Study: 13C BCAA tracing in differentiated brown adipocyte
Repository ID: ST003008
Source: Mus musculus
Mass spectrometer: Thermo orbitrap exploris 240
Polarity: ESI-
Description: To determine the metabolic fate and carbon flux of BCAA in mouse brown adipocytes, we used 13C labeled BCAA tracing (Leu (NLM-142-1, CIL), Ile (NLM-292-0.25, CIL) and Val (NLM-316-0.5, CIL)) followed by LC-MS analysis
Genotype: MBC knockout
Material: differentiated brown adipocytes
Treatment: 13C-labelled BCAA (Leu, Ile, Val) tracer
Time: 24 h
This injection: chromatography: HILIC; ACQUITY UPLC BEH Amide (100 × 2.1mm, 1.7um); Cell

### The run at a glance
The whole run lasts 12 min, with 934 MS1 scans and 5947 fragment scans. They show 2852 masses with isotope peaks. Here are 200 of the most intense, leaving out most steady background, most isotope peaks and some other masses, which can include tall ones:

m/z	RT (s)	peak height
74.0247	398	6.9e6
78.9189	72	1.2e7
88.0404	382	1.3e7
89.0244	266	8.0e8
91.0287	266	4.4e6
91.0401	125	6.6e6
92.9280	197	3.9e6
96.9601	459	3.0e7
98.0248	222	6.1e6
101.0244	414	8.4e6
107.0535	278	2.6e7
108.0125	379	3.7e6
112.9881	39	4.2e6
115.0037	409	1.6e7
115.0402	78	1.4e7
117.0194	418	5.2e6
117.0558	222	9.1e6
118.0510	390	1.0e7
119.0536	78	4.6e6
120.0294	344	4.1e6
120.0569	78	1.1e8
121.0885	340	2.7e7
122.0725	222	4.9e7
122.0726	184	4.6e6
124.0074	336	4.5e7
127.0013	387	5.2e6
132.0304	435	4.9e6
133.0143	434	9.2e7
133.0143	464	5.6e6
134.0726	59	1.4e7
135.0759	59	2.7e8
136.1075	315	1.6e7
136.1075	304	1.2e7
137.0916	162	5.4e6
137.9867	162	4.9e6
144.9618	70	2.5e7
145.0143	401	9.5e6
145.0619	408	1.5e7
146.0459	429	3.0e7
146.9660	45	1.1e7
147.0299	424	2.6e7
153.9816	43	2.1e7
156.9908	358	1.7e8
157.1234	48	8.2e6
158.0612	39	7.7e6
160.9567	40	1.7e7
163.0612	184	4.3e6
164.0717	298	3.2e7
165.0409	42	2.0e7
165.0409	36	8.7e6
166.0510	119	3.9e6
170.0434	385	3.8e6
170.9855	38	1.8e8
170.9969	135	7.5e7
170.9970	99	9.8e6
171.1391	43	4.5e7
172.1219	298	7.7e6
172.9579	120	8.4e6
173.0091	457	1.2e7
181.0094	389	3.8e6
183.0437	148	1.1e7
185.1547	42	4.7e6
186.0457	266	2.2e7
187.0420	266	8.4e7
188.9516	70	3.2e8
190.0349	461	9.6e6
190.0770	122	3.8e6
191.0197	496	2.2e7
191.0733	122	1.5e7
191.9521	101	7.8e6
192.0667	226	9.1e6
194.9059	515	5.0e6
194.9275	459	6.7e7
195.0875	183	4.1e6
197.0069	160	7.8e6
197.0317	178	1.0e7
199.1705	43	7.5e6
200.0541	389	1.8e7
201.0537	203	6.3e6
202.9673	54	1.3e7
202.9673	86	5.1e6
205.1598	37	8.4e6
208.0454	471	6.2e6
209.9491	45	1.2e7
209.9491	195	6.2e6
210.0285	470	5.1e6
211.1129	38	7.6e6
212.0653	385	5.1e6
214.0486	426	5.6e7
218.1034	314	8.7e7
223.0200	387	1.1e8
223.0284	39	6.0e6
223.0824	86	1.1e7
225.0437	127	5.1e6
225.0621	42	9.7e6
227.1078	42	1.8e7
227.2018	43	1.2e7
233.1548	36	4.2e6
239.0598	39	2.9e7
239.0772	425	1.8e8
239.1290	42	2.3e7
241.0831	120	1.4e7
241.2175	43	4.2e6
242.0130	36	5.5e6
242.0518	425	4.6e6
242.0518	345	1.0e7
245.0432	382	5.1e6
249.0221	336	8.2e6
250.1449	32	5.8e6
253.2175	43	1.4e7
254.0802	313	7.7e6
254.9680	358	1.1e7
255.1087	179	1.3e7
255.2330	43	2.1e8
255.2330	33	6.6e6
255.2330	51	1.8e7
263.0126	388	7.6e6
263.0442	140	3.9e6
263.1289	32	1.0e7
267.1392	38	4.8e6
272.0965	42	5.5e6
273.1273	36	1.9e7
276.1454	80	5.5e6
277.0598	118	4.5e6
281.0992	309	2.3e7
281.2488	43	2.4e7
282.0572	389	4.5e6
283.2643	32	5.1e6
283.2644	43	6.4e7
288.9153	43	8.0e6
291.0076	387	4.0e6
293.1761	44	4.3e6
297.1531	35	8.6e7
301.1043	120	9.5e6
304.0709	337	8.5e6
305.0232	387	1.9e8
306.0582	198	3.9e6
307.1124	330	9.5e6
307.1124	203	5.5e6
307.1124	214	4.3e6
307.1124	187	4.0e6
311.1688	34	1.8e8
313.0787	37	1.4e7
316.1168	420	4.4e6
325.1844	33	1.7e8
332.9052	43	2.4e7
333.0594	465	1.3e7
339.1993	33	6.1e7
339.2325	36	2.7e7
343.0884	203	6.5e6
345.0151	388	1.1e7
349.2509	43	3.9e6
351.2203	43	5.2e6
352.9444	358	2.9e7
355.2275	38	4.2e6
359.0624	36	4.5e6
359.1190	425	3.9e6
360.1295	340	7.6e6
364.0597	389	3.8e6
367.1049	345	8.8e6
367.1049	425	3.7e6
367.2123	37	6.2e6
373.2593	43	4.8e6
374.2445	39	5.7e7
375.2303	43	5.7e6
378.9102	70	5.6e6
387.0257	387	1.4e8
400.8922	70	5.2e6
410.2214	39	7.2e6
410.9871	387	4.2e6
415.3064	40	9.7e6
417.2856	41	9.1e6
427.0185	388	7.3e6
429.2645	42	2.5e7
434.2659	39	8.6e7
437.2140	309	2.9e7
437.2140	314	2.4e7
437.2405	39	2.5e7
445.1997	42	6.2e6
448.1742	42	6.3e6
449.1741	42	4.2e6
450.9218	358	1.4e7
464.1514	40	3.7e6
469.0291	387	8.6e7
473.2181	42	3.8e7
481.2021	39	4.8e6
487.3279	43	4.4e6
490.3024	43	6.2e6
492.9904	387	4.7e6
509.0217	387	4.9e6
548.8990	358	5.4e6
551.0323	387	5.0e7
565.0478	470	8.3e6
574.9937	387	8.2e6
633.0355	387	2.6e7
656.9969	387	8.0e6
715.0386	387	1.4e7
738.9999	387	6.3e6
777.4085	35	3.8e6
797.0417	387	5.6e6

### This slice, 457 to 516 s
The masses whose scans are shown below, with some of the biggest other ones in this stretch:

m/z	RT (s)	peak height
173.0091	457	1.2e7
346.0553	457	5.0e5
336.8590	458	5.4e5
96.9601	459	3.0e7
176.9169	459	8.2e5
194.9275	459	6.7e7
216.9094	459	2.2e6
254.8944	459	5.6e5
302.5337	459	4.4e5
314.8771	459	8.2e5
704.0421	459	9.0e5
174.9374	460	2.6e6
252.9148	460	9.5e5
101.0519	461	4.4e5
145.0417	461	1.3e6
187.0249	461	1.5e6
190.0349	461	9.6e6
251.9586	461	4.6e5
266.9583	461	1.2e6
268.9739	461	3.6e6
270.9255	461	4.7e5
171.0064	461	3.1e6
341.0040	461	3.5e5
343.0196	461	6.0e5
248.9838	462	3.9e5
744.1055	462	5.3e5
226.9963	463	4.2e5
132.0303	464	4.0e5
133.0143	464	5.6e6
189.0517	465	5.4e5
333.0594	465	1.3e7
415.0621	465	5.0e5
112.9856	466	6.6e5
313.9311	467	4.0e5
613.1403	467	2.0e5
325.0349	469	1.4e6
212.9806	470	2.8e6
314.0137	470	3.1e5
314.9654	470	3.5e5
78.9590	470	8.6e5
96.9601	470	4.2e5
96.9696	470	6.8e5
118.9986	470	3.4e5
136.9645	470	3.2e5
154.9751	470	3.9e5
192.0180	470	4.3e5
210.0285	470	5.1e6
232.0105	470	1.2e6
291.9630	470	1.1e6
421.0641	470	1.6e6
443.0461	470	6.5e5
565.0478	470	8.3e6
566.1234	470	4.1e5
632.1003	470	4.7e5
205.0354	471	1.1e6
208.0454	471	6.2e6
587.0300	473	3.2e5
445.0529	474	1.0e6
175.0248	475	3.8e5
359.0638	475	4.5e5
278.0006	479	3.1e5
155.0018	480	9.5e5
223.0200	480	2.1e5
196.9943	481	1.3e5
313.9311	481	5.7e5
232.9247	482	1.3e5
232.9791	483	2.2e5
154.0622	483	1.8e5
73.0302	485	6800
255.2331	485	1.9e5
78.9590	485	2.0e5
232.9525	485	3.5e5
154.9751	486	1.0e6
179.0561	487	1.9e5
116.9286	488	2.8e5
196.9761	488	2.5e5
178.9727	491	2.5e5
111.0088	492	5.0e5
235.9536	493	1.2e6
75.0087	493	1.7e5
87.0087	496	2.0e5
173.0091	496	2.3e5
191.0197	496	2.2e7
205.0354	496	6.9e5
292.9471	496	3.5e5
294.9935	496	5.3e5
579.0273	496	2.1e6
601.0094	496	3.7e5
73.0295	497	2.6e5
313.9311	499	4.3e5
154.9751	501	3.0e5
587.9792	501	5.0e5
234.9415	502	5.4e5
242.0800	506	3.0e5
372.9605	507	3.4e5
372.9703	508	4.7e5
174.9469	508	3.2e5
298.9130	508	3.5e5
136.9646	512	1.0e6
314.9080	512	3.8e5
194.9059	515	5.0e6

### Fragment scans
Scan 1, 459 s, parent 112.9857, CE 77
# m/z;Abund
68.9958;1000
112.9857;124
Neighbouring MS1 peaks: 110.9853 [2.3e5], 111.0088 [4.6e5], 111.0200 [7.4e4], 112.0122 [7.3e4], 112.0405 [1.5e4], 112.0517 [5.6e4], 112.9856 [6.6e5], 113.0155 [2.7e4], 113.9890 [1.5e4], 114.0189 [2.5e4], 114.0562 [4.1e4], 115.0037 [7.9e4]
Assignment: Likely Trifluoroacetic acid, O=C(O)C(F)(F)F (C2HF3O2, [M-H]-). Class: Carboxylic acids and derivatives.
Fragment ions: m/z 112.9857 C2F3O2- precursor; m/z 68.9958 CF3-
Structure candidates for C2HF3O2 [M-H]-, most likely first: Trifluoroacetic acid, O=C(O)C(F)(F)F, p=82%; not listed, p=18%

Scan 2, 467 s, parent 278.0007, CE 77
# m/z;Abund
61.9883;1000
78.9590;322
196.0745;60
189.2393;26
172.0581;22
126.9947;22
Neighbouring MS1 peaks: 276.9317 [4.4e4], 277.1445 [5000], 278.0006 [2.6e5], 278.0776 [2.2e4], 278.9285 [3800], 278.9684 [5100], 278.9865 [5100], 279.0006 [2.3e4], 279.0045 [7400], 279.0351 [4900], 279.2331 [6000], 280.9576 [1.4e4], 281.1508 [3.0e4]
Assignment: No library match. Ranked ion formulas (unconfirmed): C7H9N3O5PS-, score 0.62.

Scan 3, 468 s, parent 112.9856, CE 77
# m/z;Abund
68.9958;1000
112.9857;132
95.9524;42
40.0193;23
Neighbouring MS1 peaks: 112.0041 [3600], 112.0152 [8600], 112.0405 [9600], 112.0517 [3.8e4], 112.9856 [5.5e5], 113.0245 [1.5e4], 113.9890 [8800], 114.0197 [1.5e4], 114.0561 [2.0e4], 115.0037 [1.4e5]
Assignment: [M-H]- of C2HF3O2; best candidate, uncertain: Trifluoroacetic acid, O=C(O)C(F)(F)F. Class: Carboxylic acids and derivatives.
Fragment ions: m/z 112.9857 C2F3O2- precursor; m/z 68.9958 CF3-
Structure candidates for C2HF3O2 [M-H]-, most likely first: Trifluoroacetic acid, O=C(O)C(F)(F)F, p=60%; 2,2-difluoro-2-hydroxyacetyl fluoride, O=C(F)C(O)(F)F, p=7%; 3,3,4-trifluorodioxetane, FC1OOC1(F)F, p=4%; not listed, p=29%

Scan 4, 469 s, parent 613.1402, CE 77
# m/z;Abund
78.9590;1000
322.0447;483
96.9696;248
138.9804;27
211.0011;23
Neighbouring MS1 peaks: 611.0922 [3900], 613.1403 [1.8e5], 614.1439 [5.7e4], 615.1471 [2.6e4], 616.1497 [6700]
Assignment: Likely CMP-N-acetyl-beta-neuraminate, CC(=O)NC1C(O)CC(OP(=O)(O)OCC2OC(n3ccc(N)nc3=O)C(O)C2O)(C(=O)O)OC1C(O)C(O)CO (C20H31N4O16P, [M-H]-). Class: Pyrimidine nucleotides.
Fragment ions: m/z 322.0447 C9H13N3O8P- from *OP(=O)(O)OCC1OC(n2ccc(N)nc2=O)C(O)C1O; m/z 96.9696 H2O4P- dihydrogen phosphate; m/z 78.9590 O3P- metaphosphate
Structure candidates for C20H31N4O16P [M-H]-, most likely first: CMP-N-acetyl-beta-neuraminate, CC(=O)NC1C(O)CC(OP(=O)(O)OCC2OC(n3ccc(N)nc3=O)C(O)C2O)(C(=O)O)OC1C(O)C(O)CO, p=76%; not listed, p=24%

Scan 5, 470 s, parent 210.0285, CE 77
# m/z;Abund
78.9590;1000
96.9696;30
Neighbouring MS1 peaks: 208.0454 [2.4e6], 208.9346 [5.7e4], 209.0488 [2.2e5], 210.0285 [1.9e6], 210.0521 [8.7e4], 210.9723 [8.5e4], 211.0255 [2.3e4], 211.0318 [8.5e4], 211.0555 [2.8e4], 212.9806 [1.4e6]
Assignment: Likely Phosphocreatine, CN(CC(=O)O)C(=N)NP(=O)(O)O (C4H10N3O5P, [M-H]-). Class: Carboxylic acids and derivatives.
Fragment ions: m/z 78.9590 O3P- metaphosphate
Structure candidates for C4H10N3O5P [M-H]-, most likely first: Phosphocreatine, CN(CC(=O)O)C(=N)NP(=O)(O)O, p=79%; CC(NC(=N)NP(=O)(O)O)C(=O)O (in silico), p=3%; not listed, p=18%

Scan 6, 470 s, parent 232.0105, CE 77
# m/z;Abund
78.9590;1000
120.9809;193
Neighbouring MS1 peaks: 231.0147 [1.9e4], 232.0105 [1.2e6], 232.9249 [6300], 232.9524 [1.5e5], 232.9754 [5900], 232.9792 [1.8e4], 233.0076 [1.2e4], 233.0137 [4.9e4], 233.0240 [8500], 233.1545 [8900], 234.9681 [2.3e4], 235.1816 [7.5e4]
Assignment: Comes out with scan 5, and the two masses fit one molecule, C4H10N3O5P, as [M-H]- there and [M+Na-2H]- here. Likely Phosphocreatine, CN(CC(=O)O)C(=N)NP(=O)(O)O (C4H10N3O5P, [M+Na-2H]-). Class: Carboxylic acids and derivatives. Another ion of the same compound would help confirm this.
Fragment ions: m/z 78.9590 O3P- metaphosphate

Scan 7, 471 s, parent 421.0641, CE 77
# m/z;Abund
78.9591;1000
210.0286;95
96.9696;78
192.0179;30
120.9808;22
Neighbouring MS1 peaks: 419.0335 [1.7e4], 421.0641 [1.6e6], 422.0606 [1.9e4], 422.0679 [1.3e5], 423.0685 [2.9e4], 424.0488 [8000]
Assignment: Appears at about the same time as scan 5, and together they fit one molecule, C4H10N3O5P, as [M-H]- there and [2M-H]- here. Without that clue: Reads as inorganic or metal-containing ion.

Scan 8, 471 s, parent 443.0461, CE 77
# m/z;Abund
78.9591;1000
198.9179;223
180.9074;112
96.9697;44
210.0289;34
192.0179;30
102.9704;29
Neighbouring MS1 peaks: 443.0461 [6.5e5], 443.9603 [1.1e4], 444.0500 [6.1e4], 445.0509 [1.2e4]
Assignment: Elutes with scan 5, and the two masses fit one molecule, C4H10N3O5P, as [M-H]- there and [2M+Na-2H]- here. From this scan alone: Reads as inorganic or metal-containing ion.

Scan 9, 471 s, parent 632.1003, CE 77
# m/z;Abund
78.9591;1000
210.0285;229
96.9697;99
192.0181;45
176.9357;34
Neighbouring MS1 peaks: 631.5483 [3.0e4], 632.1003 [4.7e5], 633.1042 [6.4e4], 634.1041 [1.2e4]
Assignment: Reads as inorganic or metal-containing ion.

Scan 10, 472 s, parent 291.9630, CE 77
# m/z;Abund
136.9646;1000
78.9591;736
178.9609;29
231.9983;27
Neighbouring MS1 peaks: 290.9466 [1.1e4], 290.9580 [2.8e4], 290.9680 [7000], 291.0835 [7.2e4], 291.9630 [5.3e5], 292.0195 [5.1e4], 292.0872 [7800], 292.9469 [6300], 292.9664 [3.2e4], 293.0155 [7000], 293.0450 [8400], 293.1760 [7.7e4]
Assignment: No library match. Ranked ion formulas (unconfirmed): C4H8NO10P2-, score 0.83. Assuming C4H8NO10P2-: fragment formulas: 136.9646 C2H2O5P-, 78.9591 O3P-.

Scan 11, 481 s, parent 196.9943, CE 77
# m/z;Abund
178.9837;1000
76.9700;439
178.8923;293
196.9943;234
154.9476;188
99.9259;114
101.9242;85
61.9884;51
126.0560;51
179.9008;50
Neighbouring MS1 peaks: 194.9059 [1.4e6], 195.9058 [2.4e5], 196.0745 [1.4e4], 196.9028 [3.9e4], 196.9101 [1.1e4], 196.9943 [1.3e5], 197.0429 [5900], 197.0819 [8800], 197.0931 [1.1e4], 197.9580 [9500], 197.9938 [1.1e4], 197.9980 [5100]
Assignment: Reads as inorganic or metal-containing ion.

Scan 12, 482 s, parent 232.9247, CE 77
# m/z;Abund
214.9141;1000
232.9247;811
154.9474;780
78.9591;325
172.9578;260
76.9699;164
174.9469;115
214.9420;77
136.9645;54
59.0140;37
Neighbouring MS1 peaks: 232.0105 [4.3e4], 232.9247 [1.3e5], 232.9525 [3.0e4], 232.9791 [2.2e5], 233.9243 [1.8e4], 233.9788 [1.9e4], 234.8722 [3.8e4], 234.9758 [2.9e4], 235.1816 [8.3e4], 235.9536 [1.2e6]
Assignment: Reads as inorganic or metal-containing ion. The spectrum may be mixed.

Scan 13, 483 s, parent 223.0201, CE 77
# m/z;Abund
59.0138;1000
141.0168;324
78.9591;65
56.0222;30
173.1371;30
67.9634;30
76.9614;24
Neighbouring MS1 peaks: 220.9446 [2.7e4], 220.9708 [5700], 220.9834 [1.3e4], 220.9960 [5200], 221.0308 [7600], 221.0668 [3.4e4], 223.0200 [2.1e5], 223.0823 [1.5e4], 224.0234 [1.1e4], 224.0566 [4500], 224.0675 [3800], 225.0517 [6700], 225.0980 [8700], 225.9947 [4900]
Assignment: Reads as salt cluster ion (C6H9O6Na2-).

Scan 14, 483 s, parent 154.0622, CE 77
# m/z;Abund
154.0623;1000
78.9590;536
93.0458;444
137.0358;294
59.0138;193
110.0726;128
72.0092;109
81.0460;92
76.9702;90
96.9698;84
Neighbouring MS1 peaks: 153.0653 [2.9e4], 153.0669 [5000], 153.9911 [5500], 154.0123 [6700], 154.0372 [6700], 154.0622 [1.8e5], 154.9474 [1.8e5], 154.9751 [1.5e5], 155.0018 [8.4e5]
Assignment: Ion formula C6H8N3O2-; adduct and structure open. Class: Carboxylic acids and derivatives.
Fragment ions: m/z 154.0623 C6H8N3O2- precursor; m/z 137.0358 C6H5N2O2-; m/z 110.0726 C5H8N3-; m/z 93.0458 C5H5N2-; m/z 81.0460 C4H5N2-; m/z 72.0092 C2H2NO2-; m/z 59.0138 C2H3O2-

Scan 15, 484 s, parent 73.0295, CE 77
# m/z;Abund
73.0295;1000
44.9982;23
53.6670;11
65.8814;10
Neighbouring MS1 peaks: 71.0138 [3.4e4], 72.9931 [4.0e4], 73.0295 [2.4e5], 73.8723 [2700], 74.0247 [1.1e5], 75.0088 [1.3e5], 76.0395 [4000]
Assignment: C3H5O2-; most likely C3H6O2 as [M-H]-. No structure assigned.
Fragment ions: m/z 73.0295 C3H5O2- precursor; m/z 44.9982 CHO2-
Structure candidates for C3H6O2 [M-H]-, most likely first: propionate, CCC(=O)O, p=17%; Methyl acetate, COC(C)=O, p=7%; Hydroxyacetone, CC(=O)CO, p=3%; not listed, p=73%

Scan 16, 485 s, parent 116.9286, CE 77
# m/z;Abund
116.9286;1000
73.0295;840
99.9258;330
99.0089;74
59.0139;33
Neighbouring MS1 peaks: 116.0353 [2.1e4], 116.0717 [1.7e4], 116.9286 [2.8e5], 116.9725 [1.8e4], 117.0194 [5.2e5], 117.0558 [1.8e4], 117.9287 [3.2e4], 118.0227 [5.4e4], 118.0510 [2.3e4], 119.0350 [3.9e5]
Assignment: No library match. No confident formula. The spectrum may be mixed.

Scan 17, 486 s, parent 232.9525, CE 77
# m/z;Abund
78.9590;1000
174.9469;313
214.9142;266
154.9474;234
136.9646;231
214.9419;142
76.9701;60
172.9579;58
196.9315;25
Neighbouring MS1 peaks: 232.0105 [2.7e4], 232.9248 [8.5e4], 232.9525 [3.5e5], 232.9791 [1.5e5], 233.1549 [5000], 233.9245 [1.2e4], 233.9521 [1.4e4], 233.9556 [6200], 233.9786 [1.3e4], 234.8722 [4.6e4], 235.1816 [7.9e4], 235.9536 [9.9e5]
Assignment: Reads as inorganic or metal-containing ion.

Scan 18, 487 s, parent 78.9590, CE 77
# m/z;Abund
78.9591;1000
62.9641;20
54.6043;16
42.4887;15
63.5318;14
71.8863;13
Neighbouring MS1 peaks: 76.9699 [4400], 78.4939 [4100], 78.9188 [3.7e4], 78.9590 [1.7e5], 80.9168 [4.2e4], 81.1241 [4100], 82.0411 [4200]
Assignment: Reads as inorganic or metal-containing ion. This scan alone may not settle the call.

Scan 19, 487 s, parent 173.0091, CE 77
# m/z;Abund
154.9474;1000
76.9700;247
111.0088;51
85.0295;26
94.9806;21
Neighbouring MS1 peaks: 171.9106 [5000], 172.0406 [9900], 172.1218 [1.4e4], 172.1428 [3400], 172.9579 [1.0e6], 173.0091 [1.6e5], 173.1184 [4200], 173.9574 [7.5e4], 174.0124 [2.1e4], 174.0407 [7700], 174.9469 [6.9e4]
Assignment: Ion formula C6H5O6-; adduct and structure open. This scan alone may not settle the call. Much of the strong signal is not assigned to this ion. The spectrum may be mixed.

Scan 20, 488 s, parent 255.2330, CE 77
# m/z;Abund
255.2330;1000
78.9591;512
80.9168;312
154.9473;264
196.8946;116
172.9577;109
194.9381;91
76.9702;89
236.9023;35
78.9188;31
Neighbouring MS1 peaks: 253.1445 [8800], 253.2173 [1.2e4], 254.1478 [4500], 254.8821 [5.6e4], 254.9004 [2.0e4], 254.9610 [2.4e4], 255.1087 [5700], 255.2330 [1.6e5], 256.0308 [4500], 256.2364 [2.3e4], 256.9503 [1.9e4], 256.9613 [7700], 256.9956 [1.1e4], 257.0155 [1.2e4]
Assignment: Best ion formula, uncertain: C16H31O2-. Much of the strong signal is not assigned to this ion.

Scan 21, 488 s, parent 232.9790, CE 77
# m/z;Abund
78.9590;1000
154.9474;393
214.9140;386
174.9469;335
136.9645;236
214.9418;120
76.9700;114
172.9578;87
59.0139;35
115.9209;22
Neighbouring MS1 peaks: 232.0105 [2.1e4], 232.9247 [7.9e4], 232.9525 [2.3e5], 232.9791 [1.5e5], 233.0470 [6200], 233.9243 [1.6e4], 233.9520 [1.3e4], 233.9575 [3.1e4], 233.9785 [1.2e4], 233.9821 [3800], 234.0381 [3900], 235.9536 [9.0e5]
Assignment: Reads as inorganic or metal-containing ion. The spectrum may be mixed.

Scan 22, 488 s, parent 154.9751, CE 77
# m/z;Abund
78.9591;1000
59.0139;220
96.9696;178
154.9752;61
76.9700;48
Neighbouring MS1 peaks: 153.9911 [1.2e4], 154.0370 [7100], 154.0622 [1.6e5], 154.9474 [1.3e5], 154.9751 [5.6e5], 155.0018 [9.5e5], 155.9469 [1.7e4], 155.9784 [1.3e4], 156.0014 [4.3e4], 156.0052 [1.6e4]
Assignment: Likely 2-Phosphoglycolic Acid, O=C(O)COP(=O)(O)O (C2H5O6P, [M-H]-). Class: Organic phosphoric acids and derivatives. The spectrum may be mixed.
Fragment ions: m/z 154.9752 C2H4O6P- precursor; m/z 96.9696 H2O4P- dihydrogen phosphate; m/z 78.9591 O3P- metaphosphate; m/z 59.0139 C2H3O2- acetate or sugar cross-ring ion
Structure candidates for C2H5O6P [M-H]-, most likely first: 2-Phosphoglycolic Acid, O=C(O)COP(=O)(O)O, p=82%; not listed, p=18%

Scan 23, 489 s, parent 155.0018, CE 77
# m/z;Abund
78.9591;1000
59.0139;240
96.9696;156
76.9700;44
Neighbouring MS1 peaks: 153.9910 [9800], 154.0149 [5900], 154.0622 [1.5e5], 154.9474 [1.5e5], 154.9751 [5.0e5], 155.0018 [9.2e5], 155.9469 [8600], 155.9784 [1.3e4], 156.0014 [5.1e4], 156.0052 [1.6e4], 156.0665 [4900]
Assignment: Reads as inorganic or metal-containing ion.

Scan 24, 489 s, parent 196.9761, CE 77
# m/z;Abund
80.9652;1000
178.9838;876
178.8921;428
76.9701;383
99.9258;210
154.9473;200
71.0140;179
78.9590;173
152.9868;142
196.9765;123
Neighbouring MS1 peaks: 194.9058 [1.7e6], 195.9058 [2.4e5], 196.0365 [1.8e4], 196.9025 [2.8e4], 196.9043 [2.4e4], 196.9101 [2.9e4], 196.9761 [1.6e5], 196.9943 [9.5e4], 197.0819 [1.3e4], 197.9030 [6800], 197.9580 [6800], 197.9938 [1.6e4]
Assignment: C4H5O7S-; most likely C4H6O7S as [M-H]-. No structure assigned. The spectrum may be mixed.

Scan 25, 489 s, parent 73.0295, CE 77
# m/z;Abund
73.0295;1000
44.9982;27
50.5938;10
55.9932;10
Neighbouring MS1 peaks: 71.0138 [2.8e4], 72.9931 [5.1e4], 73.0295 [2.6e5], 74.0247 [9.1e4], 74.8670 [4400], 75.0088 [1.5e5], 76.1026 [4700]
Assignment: Ion formula C3H5O2-; adduct and structure open.
Fragment ions: m/z 73.0295 C3H5O2- precursor; m/z 44.9982 CHO2-
Structure candidates, most likely first: propionate, CCC(=O)O as [M-H]-, p=5%; Hydroxyacetone, CC(=O)CO as [M-H]-, p=5%; Glycerol, OCC(O)CO as [M-H-H2O]-, p=3%; Methyl acetate, COC(C)=O as [M-H]-, p=3%; not listed, p=84%

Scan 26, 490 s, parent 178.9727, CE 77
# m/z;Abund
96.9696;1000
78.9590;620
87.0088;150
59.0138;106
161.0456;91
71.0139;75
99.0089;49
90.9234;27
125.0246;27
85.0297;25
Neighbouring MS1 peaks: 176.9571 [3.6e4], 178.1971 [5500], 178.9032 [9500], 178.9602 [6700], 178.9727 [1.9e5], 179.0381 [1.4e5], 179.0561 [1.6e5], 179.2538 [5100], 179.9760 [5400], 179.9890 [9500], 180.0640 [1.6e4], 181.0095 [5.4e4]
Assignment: Reads as salt cluster ion (C2H5O6PNa-). The spectrum may be mixed.

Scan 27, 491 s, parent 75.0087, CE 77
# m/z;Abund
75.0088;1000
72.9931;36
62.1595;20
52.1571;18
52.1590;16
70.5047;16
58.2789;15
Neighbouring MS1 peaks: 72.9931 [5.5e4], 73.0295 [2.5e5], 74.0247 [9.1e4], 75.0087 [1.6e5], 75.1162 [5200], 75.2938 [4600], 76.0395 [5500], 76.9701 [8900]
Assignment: Ion formula C2H3O3-; adduct and structure open. This scan alone may not settle the call.

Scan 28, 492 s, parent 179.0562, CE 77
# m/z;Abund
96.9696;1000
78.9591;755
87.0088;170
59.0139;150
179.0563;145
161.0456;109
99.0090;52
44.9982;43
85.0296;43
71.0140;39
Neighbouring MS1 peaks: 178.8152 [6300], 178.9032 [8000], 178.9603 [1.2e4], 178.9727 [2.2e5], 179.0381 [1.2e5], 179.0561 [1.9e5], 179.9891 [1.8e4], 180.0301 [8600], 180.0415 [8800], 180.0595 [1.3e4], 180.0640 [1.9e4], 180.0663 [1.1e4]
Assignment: Ion formula C6H11O6-; adduct and structure open. Much of the strong signal is not assigned to this ion. The spectrum may be mixed.

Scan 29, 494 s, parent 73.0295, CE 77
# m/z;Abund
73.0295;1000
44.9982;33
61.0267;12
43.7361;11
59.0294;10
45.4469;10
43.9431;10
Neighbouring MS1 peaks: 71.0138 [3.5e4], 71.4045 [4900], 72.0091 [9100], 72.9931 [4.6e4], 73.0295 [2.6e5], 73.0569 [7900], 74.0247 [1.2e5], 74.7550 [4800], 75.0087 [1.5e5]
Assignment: Ion formula C3H5O2-; adduct and structure open.

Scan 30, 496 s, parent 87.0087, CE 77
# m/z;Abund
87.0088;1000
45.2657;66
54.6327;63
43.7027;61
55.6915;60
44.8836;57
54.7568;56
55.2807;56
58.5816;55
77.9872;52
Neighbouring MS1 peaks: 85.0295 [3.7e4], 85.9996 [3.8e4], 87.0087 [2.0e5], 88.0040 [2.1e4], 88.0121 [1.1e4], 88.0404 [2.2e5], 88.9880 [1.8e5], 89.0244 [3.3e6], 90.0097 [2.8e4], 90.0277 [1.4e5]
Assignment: Ion formula C3H3O3-; adduct and structure open. This scan alone may not settle the call.

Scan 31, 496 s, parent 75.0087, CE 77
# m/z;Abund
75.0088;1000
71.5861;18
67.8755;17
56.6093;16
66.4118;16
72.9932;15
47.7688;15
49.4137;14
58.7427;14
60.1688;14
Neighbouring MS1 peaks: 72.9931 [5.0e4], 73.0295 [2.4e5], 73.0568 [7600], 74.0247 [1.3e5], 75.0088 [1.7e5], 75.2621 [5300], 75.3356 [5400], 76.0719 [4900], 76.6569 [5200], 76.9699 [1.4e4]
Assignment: Ion formula C2H3O3-; adduct and structure open. This scan alone may not settle the call.

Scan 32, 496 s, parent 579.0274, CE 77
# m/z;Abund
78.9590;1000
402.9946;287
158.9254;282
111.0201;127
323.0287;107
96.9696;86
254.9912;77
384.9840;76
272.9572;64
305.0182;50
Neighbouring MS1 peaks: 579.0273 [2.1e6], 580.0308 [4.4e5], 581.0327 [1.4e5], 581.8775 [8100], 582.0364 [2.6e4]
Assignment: Uridine 5'-diphosphoglucuronic acid, C15H22N2O18P2, [M-H]-, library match (level 2). SMILES c1cc(=O)[nH]c(=O)n1C1OC(COP(=O)(O)OP(=O)(O)OC2OC(C(=O)O)C(O)C(O)C2O)C(O)C1O Regioisomers cannot be ruled out by MS2. Compound class: Pyrimidine nucleotides.
Fragment ions: m/z 402.9946 C9H13N2O12P2-; m/z 384.9840 C9H11N2O11P2-; m/z 323.0287 C9H12N2O9P-; m/z 305.0182 C9H10N2O8P-; m/z 272.9572 C5H7O9P2-; m/z 254.9912 C6H8O9P-; m/z 111.0201 C4H3N2O2-; m/z 96.9696 H2O4P-; m/z 78.9590 O3P-

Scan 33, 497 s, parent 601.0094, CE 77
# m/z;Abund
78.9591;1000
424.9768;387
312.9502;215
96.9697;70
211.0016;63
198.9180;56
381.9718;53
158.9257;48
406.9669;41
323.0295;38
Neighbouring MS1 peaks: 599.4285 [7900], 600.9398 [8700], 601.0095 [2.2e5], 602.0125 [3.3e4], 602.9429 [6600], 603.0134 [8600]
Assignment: Comes out with scan 32, and together they fit one molecule, C15H22N2O18P2, as [M-H]- there and [M+Na-2H]- here. Likely Uridine 5'-diphosphoglucuronic acid, O=C(O)C1OC(OP(=O)(O)OP(=O)(O)OCC2OC(n3ccc(=O)[nH]c3=O)C(O)C2O)C(O)C(O)C1O or a close isomer (C15H22N2O18P2, [M+Na-2H]-). Class: Pyrimidine nucleotides. Another ion of the same compound would help confirm this.
Fragment ions: m/z 424.9768 C9H12N2NaO12P2-; m/z 96.9697 H2O4P-; m/z 78.9591 O3P-

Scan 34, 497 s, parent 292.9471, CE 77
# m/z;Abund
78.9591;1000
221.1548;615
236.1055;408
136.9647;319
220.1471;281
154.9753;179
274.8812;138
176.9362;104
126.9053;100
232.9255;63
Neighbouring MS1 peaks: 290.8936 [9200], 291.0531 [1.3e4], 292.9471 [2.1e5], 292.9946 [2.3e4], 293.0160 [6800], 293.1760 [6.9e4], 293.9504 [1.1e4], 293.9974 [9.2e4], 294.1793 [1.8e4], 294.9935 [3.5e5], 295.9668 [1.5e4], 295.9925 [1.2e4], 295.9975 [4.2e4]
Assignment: Reads as inorganic or metal-containing ion.

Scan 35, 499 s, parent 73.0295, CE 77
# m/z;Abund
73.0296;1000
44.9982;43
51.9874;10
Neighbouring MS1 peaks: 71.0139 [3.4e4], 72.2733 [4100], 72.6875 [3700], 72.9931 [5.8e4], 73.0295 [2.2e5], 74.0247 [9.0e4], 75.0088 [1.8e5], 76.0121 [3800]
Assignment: Ion formula C3H5O2-; adduct and structure open.
Fragment ions: m/z 73.0296 C3H5O2- precursor; m/z 44.9982 CHO2-
Structure candidates for C3H6O2 [M-H]-, most likely first: propionate, CCC(=O)O, p=10%; Hydroxyacetone, CC(=O)CO, p=5%; Methyl acetate, COC(C)=O, p=3%; not listed, p=82%

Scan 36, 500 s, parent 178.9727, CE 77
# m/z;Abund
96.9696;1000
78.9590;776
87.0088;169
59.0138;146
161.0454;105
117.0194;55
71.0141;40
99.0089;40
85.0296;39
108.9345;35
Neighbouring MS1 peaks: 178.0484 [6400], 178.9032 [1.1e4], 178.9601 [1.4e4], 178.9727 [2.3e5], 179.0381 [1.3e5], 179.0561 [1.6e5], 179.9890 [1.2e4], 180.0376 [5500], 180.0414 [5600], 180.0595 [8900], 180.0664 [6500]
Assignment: Reads as salt cluster ion (C2H5O6PNa-). The spectrum may be mixed.

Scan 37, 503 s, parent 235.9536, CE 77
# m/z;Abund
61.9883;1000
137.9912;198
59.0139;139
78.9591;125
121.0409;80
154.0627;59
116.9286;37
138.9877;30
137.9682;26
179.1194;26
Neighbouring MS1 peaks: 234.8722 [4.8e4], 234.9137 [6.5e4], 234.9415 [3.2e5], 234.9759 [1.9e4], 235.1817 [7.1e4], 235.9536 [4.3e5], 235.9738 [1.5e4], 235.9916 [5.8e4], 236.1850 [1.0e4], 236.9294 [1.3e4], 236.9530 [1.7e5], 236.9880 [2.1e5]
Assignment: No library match. No confident formula.

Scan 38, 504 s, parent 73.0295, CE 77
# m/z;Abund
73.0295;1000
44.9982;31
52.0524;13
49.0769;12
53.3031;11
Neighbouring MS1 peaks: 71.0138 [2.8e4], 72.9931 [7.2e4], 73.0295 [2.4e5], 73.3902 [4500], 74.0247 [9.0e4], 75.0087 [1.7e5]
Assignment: Ion formula C3H5O2-; adduct and structure open.

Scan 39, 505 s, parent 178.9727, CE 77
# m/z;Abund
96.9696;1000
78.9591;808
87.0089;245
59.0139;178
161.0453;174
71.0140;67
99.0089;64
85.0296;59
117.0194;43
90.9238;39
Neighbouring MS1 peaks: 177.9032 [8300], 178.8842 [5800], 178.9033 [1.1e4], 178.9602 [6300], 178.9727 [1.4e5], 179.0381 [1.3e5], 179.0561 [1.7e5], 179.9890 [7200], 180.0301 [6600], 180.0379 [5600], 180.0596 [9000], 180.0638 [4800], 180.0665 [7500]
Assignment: Reads as salt cluster ion (C2H5O6PNa-). The spectrum may be mixed.

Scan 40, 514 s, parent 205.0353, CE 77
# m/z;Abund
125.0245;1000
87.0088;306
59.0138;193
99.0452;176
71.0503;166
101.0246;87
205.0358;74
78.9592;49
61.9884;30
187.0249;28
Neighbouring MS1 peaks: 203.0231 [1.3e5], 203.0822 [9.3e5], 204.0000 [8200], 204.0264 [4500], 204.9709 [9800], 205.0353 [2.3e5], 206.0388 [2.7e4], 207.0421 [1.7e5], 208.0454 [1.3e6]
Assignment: Putatively 2-methylcitrate (C7H10O7, [M-H]-): CC(C(=O)O)C(O)(CC(=O)O)C(=O)O. Compound class: Carboxylic acids and derivatives.
Fragment ions: m/z 205.0358 C7H9O7- precursor; m/z 125.0245 C6H5O3-; m/z 101.0246 C4H5O3-; m/z 99.0452 C5H7O2-; m/z 87.0088 C3H3O3-; m/z 71.0503 C4H7O-

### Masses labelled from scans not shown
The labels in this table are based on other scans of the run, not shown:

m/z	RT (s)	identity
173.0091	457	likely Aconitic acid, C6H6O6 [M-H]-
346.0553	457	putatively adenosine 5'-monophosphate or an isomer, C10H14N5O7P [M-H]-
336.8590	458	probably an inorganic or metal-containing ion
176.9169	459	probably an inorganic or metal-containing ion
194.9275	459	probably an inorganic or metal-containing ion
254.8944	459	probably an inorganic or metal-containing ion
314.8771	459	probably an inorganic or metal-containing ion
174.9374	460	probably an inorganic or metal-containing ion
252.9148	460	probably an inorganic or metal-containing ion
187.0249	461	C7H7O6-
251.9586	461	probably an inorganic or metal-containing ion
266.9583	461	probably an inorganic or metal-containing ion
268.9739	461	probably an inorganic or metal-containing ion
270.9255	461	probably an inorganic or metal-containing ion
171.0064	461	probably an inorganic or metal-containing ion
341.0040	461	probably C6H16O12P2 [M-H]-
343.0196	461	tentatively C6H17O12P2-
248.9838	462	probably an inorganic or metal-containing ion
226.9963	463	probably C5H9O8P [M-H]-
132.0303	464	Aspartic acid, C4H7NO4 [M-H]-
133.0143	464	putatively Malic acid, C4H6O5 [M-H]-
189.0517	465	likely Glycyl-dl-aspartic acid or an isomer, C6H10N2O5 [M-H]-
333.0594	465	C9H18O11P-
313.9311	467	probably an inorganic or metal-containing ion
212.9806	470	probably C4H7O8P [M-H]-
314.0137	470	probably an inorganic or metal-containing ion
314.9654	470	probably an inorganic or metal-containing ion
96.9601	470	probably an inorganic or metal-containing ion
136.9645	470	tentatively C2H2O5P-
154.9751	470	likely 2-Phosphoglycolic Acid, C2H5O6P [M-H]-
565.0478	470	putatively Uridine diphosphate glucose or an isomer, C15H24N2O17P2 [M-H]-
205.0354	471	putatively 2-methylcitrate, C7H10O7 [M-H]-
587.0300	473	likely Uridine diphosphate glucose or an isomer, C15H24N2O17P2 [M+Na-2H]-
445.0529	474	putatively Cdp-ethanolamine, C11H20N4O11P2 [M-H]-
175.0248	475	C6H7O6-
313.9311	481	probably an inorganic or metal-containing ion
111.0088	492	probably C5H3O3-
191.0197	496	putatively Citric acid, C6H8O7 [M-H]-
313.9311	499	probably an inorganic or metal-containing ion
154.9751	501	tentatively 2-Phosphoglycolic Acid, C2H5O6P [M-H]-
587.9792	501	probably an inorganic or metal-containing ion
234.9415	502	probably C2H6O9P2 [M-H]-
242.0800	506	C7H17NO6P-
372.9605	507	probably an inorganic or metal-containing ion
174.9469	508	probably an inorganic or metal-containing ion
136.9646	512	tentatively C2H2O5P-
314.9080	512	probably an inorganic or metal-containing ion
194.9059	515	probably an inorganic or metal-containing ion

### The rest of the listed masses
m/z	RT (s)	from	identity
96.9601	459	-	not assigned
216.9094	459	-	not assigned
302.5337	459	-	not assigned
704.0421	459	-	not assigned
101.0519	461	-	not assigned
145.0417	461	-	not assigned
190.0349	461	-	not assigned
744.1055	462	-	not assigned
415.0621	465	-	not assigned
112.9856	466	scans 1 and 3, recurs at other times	likely Trifluoroacetic acid, C2HF3O2 [M-H]-, usually a lab contaminant (perhaps background, or a peak's tail)
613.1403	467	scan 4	likely CMP-N-acetyl-beta-neuraminate, C20H31N4O16P [M-H]-
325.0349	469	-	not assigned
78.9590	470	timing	probably an in-source fragment of the molecule that gives 210.0285 (likely Phosphocreatine)
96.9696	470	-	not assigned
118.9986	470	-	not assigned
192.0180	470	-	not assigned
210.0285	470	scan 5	likely Phosphocreatine, C4H10N3O5P [M-H]-
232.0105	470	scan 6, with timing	probably [M+Na-2H]- of the molecule that gives 210.0285 (likely Phosphocreatine)
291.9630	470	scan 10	not assigned
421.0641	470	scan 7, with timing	probably [2M-H]- of the molecule that gives 210.0285 (likely Phosphocreatine)
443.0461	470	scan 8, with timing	probably [2M+Na-2H]- of the molecule that gives 210.0285 (likely Phosphocreatine)
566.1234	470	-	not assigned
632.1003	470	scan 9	probably an inorganic or metal-containing ion
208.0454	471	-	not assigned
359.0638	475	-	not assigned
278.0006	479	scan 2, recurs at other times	not assigned (perhaps background, or a peak's tail)
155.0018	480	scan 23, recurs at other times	probably an inorganic or metal-containing ion (perhaps background, or a peak's tail)
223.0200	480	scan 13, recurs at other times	probably a salt cluster ion (perhaps background, or a peak's tail)
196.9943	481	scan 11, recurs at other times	probably an inorganic or metal-containing ion (perhaps background, or a peak's tail)
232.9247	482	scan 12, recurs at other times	probably an inorganic or metal-containing ion (perhaps background, or a peak's tail)
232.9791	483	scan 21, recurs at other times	probably an inorganic or metal-containing ion (perhaps background, or a peak's tail)
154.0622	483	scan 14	C6H8N3O2-
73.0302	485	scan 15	probably C3H6O2 [M-H]-
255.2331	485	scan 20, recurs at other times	tentatively C16H31O2- (the spectrum may be mixed) (perhaps background, or a peak's tail)
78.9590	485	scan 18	probably an inorganic or metal-containing ion
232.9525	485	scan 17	probably an inorganic or metal-containing ion
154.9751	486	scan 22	likely 2-Phosphoglycolic Acid, C2H5O6P [M-H]- (the spectrum may be mixed)
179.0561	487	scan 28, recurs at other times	probably C6H11O6- (the spectrum may be mixed) (perhaps background, or a peak's tail)
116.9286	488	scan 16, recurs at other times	not assigned (perhaps background, or a peak's tail)
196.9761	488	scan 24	probably C4H6O7S [M-H]- (the spectrum may be mixed)
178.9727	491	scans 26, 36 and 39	probably a salt cluster ion
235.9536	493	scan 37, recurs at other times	not assigned (perhaps background, or a peak's tail)
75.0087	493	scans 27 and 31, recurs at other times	probably C2H3O3- (perhaps background, or a peak's tail)
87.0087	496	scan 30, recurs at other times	probably C3H3O3- (perhaps background, or a peak's tail)
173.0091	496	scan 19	probably C6H5O6- (the spectrum may be mixed)
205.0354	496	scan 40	putatively 2-methylcitrate, C7H10O7 [M-H]-
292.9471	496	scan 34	probably an inorganic or metal-containing ion
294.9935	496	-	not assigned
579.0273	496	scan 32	putatively Uridine 5'-diphosphoglucuronic acid or an isomer, C15H22N2O18P2 [M-H]-
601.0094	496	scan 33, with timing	probably [M+Na-2H]- of the molecule that gives 579.0273 (putatively Uridine 5'-diphosphoglucuronic acid or an isomer)
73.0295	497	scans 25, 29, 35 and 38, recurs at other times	C3H5O2- (perhaps background, or a peak's tail)
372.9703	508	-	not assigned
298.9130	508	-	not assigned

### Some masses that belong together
- At 470 s, 5 masses probably come from one molecule, likely Phosphocreatine (C4H10N3O5P): 210.0285 [M-H]-, 232.0105 [M+Na-2H]-, 421.0641 [2M-H]-, 443.0461 [2M+Na-2H]- and 78.9590 fragment.
- At 496 s, 2 masses probably come from one molecule, putatively Uridine 5'-diphosphoglucuronic acid or an isomer (C15H22N2O18P2): 579.0273 [M-H]- and 601.0094 [M+Na-2H]-.